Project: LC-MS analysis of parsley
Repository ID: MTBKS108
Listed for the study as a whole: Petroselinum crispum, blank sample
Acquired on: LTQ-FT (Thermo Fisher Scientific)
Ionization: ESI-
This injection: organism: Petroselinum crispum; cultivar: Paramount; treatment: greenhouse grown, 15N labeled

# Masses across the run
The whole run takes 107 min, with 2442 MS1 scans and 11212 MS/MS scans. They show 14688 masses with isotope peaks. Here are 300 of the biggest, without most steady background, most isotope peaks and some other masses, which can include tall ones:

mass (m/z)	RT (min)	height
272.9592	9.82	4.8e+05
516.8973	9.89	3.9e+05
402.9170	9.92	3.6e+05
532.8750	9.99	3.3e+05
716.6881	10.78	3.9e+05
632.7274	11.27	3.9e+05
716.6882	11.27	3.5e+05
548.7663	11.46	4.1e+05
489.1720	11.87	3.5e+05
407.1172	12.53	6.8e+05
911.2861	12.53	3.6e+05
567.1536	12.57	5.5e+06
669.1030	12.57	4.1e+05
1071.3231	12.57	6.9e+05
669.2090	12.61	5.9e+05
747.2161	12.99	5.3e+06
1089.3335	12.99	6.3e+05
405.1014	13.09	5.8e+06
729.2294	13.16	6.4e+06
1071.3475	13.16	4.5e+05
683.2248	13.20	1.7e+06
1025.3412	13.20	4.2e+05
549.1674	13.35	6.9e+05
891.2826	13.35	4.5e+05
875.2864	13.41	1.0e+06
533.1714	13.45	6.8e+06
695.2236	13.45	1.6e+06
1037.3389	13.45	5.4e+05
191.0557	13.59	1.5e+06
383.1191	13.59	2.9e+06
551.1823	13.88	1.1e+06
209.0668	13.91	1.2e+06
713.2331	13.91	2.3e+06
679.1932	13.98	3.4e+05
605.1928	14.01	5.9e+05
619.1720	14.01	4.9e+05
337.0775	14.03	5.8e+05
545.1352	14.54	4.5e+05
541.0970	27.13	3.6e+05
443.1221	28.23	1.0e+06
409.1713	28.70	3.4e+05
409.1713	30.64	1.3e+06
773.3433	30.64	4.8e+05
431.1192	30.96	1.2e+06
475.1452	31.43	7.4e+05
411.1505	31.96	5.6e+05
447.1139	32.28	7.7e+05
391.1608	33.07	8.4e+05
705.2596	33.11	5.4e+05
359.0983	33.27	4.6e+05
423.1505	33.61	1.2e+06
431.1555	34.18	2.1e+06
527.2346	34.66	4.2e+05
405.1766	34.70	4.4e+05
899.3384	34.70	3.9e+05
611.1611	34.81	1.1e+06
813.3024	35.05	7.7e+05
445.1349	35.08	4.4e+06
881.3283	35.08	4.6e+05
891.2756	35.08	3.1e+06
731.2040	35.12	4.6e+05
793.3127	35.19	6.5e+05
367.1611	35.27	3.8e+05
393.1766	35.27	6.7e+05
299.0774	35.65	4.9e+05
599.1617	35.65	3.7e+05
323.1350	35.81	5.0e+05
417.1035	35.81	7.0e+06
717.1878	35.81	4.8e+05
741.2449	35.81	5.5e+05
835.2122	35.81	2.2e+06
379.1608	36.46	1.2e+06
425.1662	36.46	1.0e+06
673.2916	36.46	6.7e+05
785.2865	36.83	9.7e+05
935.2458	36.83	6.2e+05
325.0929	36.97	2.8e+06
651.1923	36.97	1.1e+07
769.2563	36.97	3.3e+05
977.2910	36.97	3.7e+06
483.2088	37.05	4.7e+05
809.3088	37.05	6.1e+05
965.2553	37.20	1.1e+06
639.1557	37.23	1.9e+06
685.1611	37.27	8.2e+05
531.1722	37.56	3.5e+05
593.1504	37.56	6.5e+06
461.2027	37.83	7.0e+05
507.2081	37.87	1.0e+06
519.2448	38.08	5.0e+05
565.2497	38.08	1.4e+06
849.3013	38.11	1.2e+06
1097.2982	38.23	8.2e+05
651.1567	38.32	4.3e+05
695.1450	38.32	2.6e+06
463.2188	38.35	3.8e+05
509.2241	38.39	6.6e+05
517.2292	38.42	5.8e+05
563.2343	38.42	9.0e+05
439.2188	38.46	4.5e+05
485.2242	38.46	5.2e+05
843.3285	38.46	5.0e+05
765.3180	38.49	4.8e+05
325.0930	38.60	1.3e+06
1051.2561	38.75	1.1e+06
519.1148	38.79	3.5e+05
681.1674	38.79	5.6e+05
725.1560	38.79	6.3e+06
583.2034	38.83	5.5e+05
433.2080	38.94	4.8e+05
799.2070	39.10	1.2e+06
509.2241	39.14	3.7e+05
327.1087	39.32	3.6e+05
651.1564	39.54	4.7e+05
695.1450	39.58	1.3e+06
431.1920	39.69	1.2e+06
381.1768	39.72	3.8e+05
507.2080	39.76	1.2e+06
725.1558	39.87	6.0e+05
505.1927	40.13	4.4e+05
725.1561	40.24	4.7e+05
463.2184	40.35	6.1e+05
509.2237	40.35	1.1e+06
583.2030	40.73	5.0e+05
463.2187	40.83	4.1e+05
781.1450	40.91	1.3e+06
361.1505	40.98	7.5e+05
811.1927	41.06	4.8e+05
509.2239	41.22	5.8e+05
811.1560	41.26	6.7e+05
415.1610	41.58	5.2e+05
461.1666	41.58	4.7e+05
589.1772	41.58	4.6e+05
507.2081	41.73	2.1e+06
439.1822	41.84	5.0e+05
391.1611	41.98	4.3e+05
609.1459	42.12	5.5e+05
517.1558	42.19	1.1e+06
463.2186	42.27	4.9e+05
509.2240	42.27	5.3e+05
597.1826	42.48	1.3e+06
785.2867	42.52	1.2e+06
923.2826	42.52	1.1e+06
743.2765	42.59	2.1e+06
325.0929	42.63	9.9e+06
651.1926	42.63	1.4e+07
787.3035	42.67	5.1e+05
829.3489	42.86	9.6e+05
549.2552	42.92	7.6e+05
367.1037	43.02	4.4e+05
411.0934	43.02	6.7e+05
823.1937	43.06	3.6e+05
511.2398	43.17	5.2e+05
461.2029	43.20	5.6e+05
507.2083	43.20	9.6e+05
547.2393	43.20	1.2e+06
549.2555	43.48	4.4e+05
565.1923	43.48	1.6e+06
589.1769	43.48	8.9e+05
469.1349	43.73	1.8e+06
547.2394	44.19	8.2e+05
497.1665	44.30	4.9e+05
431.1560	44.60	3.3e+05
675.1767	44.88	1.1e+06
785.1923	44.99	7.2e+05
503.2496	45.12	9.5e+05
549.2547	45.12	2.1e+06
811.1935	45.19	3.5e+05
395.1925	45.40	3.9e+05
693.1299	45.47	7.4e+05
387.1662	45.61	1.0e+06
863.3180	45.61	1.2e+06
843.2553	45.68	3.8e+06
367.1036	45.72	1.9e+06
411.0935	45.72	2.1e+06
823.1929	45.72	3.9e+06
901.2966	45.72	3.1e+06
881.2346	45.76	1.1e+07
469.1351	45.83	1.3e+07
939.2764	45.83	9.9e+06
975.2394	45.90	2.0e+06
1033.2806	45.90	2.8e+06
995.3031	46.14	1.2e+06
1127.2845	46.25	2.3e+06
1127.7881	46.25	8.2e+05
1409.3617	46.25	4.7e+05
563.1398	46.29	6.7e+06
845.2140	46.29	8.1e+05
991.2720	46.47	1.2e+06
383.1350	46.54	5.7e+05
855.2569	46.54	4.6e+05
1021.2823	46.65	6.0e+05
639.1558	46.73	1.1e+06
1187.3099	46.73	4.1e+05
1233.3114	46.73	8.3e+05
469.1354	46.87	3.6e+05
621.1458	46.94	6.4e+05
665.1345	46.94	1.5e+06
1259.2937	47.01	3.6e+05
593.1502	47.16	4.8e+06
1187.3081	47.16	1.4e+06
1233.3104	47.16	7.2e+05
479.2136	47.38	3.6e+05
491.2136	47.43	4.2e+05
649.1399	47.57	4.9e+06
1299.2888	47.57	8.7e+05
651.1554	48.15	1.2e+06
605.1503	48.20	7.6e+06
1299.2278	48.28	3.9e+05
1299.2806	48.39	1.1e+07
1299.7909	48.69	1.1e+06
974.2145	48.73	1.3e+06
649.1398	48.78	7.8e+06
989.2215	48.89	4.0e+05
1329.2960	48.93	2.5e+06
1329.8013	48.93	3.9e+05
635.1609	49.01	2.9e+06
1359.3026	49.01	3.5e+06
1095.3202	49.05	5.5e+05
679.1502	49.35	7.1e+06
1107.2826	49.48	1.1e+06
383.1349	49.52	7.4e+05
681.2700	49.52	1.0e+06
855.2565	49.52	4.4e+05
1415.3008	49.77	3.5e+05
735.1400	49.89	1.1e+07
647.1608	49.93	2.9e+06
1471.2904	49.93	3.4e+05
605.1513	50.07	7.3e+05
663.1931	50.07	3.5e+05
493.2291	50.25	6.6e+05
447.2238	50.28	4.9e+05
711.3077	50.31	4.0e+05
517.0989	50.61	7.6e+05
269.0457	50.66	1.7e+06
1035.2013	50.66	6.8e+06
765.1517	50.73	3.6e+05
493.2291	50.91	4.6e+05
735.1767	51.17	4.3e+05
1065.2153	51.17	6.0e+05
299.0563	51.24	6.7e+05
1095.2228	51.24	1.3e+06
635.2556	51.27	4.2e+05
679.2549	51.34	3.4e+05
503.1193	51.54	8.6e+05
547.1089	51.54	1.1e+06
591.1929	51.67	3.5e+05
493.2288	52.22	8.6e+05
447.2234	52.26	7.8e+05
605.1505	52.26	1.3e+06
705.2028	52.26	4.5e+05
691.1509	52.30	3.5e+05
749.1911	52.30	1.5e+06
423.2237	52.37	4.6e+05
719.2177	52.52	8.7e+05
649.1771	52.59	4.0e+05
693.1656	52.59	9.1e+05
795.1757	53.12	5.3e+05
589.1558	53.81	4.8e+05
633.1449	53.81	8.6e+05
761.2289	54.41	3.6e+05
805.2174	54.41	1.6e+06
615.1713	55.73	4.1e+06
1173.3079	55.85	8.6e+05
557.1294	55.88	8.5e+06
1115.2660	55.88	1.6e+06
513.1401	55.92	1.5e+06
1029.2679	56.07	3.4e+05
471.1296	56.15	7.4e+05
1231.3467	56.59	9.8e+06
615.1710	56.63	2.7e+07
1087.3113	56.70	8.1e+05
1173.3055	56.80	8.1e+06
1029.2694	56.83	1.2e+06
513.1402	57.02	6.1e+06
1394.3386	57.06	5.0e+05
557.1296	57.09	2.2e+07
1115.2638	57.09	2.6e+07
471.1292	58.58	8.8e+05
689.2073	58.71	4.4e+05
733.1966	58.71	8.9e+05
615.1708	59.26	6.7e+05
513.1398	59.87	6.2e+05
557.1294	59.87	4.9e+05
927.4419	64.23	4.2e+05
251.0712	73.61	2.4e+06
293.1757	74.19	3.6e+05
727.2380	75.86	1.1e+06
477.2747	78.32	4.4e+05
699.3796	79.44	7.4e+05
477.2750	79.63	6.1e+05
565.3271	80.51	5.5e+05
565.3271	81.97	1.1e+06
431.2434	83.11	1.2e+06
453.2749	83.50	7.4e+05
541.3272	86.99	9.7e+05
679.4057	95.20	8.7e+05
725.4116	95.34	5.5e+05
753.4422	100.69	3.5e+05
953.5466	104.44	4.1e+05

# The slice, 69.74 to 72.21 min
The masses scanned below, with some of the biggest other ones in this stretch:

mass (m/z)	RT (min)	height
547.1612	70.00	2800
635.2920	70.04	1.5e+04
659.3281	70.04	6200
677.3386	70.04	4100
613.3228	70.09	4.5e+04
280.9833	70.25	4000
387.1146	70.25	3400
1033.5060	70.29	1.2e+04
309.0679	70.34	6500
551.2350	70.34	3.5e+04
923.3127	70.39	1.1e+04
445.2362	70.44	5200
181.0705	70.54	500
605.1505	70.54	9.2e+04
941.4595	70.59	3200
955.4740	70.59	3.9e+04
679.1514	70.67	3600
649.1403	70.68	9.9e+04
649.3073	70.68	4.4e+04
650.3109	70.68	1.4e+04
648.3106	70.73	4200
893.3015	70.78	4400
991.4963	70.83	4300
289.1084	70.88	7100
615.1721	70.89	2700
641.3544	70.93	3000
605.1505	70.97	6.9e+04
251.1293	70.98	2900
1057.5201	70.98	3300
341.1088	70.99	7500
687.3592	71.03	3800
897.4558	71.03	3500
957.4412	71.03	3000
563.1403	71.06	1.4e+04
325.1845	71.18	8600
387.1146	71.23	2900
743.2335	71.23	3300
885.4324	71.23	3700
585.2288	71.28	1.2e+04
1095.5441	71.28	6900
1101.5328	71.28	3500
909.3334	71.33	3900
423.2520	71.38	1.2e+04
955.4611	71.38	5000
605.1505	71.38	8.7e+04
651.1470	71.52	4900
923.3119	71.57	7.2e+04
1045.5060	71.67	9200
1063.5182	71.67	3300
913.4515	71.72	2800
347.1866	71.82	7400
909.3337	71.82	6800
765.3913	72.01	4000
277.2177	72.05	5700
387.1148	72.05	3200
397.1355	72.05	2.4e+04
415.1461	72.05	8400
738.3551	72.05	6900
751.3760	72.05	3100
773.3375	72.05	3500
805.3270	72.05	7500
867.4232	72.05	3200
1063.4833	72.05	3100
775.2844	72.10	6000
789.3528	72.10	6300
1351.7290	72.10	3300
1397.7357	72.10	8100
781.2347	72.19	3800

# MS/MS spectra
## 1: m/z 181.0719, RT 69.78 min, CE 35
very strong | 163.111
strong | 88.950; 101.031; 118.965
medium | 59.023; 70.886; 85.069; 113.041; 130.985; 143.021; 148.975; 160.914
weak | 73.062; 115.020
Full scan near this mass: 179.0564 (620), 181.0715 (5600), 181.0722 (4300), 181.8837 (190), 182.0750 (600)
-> Tentative composition C6H13O6-. This scan alone may not settle the call. Some main peaks are unassigned, so the spectrum may be mixed.

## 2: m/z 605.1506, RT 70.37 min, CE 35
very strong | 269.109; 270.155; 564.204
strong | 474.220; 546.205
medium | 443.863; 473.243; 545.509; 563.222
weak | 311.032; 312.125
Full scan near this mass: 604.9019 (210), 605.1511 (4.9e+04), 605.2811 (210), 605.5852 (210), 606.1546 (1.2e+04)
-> Tentative composition C28H29O15-. This scan alone may not settle the call. Some main peaks are unassigned, so the spectrum may be mixed.

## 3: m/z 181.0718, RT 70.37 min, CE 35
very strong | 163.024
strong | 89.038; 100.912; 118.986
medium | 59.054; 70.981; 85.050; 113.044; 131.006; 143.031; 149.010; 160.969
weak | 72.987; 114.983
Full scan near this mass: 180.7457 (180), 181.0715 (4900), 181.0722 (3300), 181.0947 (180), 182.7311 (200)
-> Tentative composition C6H13O6-. This scan alone may not settle the call. Some main peaks are unassigned, so the spectrum may be mixed.

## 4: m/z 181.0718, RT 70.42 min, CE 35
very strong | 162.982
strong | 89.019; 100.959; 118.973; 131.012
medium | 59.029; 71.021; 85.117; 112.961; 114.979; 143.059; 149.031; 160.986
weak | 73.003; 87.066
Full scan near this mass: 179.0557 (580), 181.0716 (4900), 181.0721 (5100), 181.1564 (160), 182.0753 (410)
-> Tentative composition C6H13O6-. This scan alone may not settle the call. Some main peaks are unassigned, so the spectrum may be mixed. The spectrum may be mixed.

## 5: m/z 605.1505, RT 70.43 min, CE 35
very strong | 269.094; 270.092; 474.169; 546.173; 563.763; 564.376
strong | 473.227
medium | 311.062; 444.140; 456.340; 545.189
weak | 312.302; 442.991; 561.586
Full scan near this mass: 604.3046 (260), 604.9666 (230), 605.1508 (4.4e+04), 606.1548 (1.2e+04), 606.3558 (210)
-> Tentative composition C28H29O15-. This scan alone may not settle the call. Some main peaks are unassigned, so the spectrum may be mixed.

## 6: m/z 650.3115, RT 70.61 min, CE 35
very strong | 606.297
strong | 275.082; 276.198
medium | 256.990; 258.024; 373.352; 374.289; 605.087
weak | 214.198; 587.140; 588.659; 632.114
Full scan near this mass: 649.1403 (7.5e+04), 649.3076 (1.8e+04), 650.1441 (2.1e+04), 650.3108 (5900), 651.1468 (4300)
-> Ranked ion formulas (unconfirmed): C32H48N3O9S- 0.12. The spectrum may be mixed.

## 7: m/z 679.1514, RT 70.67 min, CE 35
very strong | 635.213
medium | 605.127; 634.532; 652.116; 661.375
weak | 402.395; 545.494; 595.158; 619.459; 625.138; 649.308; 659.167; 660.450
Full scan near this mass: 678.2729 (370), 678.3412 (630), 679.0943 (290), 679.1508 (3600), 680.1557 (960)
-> Tentative composition C30H31O18-. Some main peaks are unassigned, so the spectrum may be mixed.

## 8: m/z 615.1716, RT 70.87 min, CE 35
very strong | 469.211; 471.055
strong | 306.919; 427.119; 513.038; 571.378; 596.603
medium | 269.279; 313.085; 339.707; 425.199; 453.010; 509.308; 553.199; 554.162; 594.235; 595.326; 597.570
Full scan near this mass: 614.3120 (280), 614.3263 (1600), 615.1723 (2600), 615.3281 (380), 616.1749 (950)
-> Tentative composition C30H31O14-. Some main peaks are unassigned, so the spectrum may be mixed.

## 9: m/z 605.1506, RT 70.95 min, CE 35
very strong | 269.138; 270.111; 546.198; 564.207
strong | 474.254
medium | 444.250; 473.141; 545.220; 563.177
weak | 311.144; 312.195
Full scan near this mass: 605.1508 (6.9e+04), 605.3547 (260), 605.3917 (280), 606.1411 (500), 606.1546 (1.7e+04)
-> Tentative composition C28H29O15-. This scan alone may not settle the call. Some main peaks are unassigned, so the spectrum may be mixed.

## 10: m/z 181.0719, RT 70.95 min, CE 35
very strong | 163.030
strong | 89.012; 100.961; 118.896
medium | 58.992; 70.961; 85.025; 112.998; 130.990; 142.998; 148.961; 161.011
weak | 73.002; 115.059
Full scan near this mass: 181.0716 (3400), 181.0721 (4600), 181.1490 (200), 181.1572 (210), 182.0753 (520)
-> Tentative composition C6H13O6-. This scan alone may not settle the call. Some main peaks are unassigned, so the spectrum may be mixed.

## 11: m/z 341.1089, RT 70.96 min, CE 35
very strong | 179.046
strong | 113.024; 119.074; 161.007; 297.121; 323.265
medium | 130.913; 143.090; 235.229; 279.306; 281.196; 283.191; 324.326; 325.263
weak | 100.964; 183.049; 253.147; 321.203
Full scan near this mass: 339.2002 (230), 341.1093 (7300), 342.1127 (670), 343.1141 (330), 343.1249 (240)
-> Ranked ion formulas (unconfirmed): C15H22N2O3PS- 0.57.

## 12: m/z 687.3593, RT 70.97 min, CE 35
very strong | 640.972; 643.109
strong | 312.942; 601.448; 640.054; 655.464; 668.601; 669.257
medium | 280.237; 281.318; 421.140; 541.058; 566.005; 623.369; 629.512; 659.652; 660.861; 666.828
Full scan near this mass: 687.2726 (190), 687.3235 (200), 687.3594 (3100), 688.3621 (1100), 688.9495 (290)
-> Tentative composition C34H55O14-. Some main peaks are unassigned, so the spectrum may be mixed.

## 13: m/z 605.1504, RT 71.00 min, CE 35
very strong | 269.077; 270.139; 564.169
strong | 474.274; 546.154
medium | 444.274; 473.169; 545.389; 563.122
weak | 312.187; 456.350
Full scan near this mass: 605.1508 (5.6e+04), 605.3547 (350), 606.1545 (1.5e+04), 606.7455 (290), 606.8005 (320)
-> Tentative composition C28H29O15-. This scan alone may not settle the call. Some main peaks are unassigned, so the spectrum may be mixed.

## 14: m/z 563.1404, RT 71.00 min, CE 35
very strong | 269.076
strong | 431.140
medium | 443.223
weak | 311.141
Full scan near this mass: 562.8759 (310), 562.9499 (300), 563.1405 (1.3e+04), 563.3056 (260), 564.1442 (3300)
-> Composition C26H27O14-; not identified further. This scan alone may not settle the call. Some main peaks are unassigned, so the spectrum may be mixed.

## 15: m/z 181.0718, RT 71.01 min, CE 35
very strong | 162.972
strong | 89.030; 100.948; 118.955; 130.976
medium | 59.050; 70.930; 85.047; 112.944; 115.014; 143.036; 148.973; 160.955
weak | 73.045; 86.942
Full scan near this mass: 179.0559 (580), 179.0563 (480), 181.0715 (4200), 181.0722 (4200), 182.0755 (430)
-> Tentative composition C6H13O6-. Some main peaks are unassigned, so the spectrum may be mixed. The spectrum may be mixed.

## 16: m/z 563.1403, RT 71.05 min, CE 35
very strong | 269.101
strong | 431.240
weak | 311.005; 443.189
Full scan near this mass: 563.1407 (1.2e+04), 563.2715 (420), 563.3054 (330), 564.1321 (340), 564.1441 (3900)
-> Tentative composition C26H27O14-. This scan alone may not settle the call.

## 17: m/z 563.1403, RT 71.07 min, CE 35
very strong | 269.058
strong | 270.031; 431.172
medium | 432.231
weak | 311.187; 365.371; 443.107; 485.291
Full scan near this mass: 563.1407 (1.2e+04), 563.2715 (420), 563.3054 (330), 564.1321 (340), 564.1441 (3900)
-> Tentative composition C26H27O14-. This scan alone may not settle the call. Some main peaks are unassigned, so the spectrum may be mixed.

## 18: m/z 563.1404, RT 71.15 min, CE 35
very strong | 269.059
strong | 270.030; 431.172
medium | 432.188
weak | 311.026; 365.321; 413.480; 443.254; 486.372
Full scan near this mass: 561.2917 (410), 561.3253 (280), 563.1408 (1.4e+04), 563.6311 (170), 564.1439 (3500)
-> Tentative composition C26H27O14-. This scan alone may not settle the call.

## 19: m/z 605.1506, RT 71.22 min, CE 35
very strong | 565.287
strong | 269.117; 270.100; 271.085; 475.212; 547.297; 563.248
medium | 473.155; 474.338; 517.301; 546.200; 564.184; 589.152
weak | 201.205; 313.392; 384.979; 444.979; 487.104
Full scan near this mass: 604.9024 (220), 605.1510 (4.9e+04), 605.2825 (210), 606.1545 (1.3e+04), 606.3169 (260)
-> Tentative composition C28H29O15-. This scan alone may not settle the call. Some main peaks are unassigned, so the spectrum may be mixed.

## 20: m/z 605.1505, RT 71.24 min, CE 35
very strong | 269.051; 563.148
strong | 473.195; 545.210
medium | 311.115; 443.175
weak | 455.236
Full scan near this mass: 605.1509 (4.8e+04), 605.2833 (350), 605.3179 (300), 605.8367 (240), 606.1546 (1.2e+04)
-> Tentative composition C28H29O15-. Some main peaks are unassigned, so the spectrum may be mixed.

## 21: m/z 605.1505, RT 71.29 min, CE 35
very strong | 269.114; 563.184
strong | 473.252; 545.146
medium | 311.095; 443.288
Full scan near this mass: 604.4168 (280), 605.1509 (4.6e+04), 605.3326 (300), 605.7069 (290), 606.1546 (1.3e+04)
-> Tentative composition C28H29O15-. This scan alone may not settle the call. Some main peaks are unassigned, so the spectrum may be mixed.

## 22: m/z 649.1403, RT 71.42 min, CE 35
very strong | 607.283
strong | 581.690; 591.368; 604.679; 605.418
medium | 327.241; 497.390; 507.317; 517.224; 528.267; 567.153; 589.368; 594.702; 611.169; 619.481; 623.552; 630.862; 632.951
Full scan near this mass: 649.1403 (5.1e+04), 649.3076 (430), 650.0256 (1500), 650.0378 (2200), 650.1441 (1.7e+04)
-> Tentative composition C29H29O17-. Some main peaks are unassigned, so the spectrum may be mixed.

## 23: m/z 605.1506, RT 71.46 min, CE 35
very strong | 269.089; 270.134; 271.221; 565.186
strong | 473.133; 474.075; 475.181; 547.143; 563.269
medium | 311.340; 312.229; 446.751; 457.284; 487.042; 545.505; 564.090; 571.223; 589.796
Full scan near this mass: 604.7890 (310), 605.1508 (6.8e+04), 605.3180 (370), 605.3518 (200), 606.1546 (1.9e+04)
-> Tentative composition C28H29O15-. This scan alone may not settle the call. Some main peaks are unassigned, so the spectrum may be mixed.

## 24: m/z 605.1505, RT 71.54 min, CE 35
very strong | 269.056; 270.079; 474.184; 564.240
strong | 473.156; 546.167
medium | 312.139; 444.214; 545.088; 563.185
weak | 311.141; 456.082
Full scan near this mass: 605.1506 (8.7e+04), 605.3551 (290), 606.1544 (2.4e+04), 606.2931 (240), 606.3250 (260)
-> Tentative composition C28H29O15-. This scan alone may not settle the call. Some main peaks are unassigned, so the spectrum may be mixed.

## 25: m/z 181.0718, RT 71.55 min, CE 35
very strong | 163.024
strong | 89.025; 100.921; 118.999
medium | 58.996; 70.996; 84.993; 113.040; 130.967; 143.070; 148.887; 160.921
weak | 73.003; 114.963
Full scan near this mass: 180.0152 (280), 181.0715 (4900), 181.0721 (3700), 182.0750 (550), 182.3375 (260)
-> Tentative composition C6H13O6-. Some main peaks are unassigned, so the spectrum may be mixed. The spectrum may be mixed.

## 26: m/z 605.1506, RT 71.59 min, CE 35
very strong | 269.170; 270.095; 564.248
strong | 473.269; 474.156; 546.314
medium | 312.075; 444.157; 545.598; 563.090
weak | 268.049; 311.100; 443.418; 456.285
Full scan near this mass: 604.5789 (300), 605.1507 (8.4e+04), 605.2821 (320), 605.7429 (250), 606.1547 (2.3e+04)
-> Tentative composition C28H29O15-. This scan alone may not settle the call. Some main peaks are unassigned, so the spectrum may be mixed.

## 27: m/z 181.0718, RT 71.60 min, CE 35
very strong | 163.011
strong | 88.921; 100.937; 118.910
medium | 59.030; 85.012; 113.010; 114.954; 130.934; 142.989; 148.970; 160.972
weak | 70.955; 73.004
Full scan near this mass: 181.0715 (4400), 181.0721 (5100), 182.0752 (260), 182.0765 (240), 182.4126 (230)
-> Tentative composition C6H13O6-. Some main peaks are unassigned, so the spectrum may be mixed.

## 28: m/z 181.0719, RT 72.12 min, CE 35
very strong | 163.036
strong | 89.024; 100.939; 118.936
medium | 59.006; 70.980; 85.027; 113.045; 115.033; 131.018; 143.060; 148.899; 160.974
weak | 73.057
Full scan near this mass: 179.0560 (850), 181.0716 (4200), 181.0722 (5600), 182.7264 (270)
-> Tentative composition C6H13O6-. This scan alone may not settle the call. Some main peaks are unassigned, so the spectrum may be mixed.

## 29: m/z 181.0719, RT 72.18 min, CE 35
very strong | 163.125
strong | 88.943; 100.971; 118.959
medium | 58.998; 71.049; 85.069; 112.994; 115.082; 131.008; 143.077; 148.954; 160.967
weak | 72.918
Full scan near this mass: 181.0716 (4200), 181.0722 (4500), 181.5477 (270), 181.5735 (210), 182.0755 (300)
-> Tentative composition C6H13O6-. Some main peaks are unassigned, so the spectrum may be mixed. The spectrum may be mixed.

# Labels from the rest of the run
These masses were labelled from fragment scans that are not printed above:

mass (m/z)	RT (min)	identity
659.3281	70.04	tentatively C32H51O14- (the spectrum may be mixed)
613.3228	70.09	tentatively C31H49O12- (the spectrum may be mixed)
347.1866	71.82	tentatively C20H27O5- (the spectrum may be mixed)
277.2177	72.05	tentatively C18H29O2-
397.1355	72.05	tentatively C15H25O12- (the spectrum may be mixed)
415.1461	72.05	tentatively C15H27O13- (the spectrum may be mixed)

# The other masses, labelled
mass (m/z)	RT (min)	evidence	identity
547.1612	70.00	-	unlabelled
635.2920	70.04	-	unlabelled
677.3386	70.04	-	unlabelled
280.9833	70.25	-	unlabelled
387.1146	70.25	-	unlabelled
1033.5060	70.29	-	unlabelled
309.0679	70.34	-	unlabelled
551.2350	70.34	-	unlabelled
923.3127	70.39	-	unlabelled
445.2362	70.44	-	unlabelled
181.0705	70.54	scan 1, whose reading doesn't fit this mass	unlabelled
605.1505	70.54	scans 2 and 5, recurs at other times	tentatively C28H29O15- (the spectrum may be mixed) (perhaps background, or a peak's tail)
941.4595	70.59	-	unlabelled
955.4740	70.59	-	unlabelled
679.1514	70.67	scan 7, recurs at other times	tentatively C30H31O18- (the spectrum may be mixed) (perhaps background, or a peak's tail)
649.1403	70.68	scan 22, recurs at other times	tentatively C29H29O17- (the spectrum may be mixed) (perhaps background, or a peak's tail)
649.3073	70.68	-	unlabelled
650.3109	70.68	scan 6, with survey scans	probably an isotope peak of 649.3073
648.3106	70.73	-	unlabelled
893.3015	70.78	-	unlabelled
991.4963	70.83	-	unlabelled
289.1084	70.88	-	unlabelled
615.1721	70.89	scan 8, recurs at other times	tentatively C30H31O14- (the spectrum may be mixed) (perhaps background, or a peak's tail)
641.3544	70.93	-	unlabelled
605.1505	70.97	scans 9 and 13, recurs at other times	tentatively C28H29O15- (the spectrum may be mixed) (perhaps background, or a peak's tail)
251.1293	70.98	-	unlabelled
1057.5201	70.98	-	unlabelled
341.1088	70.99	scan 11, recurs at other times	unlabelled (perhaps background, or a peak's tail)
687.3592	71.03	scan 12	tentatively C34H55O14- (the spectrum may be mixed)
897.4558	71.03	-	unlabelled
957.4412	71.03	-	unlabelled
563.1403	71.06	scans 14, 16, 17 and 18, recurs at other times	probably C26H27O14- (the spectrum may be mixed) (perhaps background, or a peak's tail)
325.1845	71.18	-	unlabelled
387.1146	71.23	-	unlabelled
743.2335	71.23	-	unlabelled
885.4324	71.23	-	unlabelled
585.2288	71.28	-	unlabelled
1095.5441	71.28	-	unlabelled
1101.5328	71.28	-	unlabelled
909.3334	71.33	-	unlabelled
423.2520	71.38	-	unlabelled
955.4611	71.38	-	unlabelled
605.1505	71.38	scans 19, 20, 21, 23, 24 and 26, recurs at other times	tentatively C28H29O15- (the spectrum may be mixed) (perhaps background, or a peak's tail)
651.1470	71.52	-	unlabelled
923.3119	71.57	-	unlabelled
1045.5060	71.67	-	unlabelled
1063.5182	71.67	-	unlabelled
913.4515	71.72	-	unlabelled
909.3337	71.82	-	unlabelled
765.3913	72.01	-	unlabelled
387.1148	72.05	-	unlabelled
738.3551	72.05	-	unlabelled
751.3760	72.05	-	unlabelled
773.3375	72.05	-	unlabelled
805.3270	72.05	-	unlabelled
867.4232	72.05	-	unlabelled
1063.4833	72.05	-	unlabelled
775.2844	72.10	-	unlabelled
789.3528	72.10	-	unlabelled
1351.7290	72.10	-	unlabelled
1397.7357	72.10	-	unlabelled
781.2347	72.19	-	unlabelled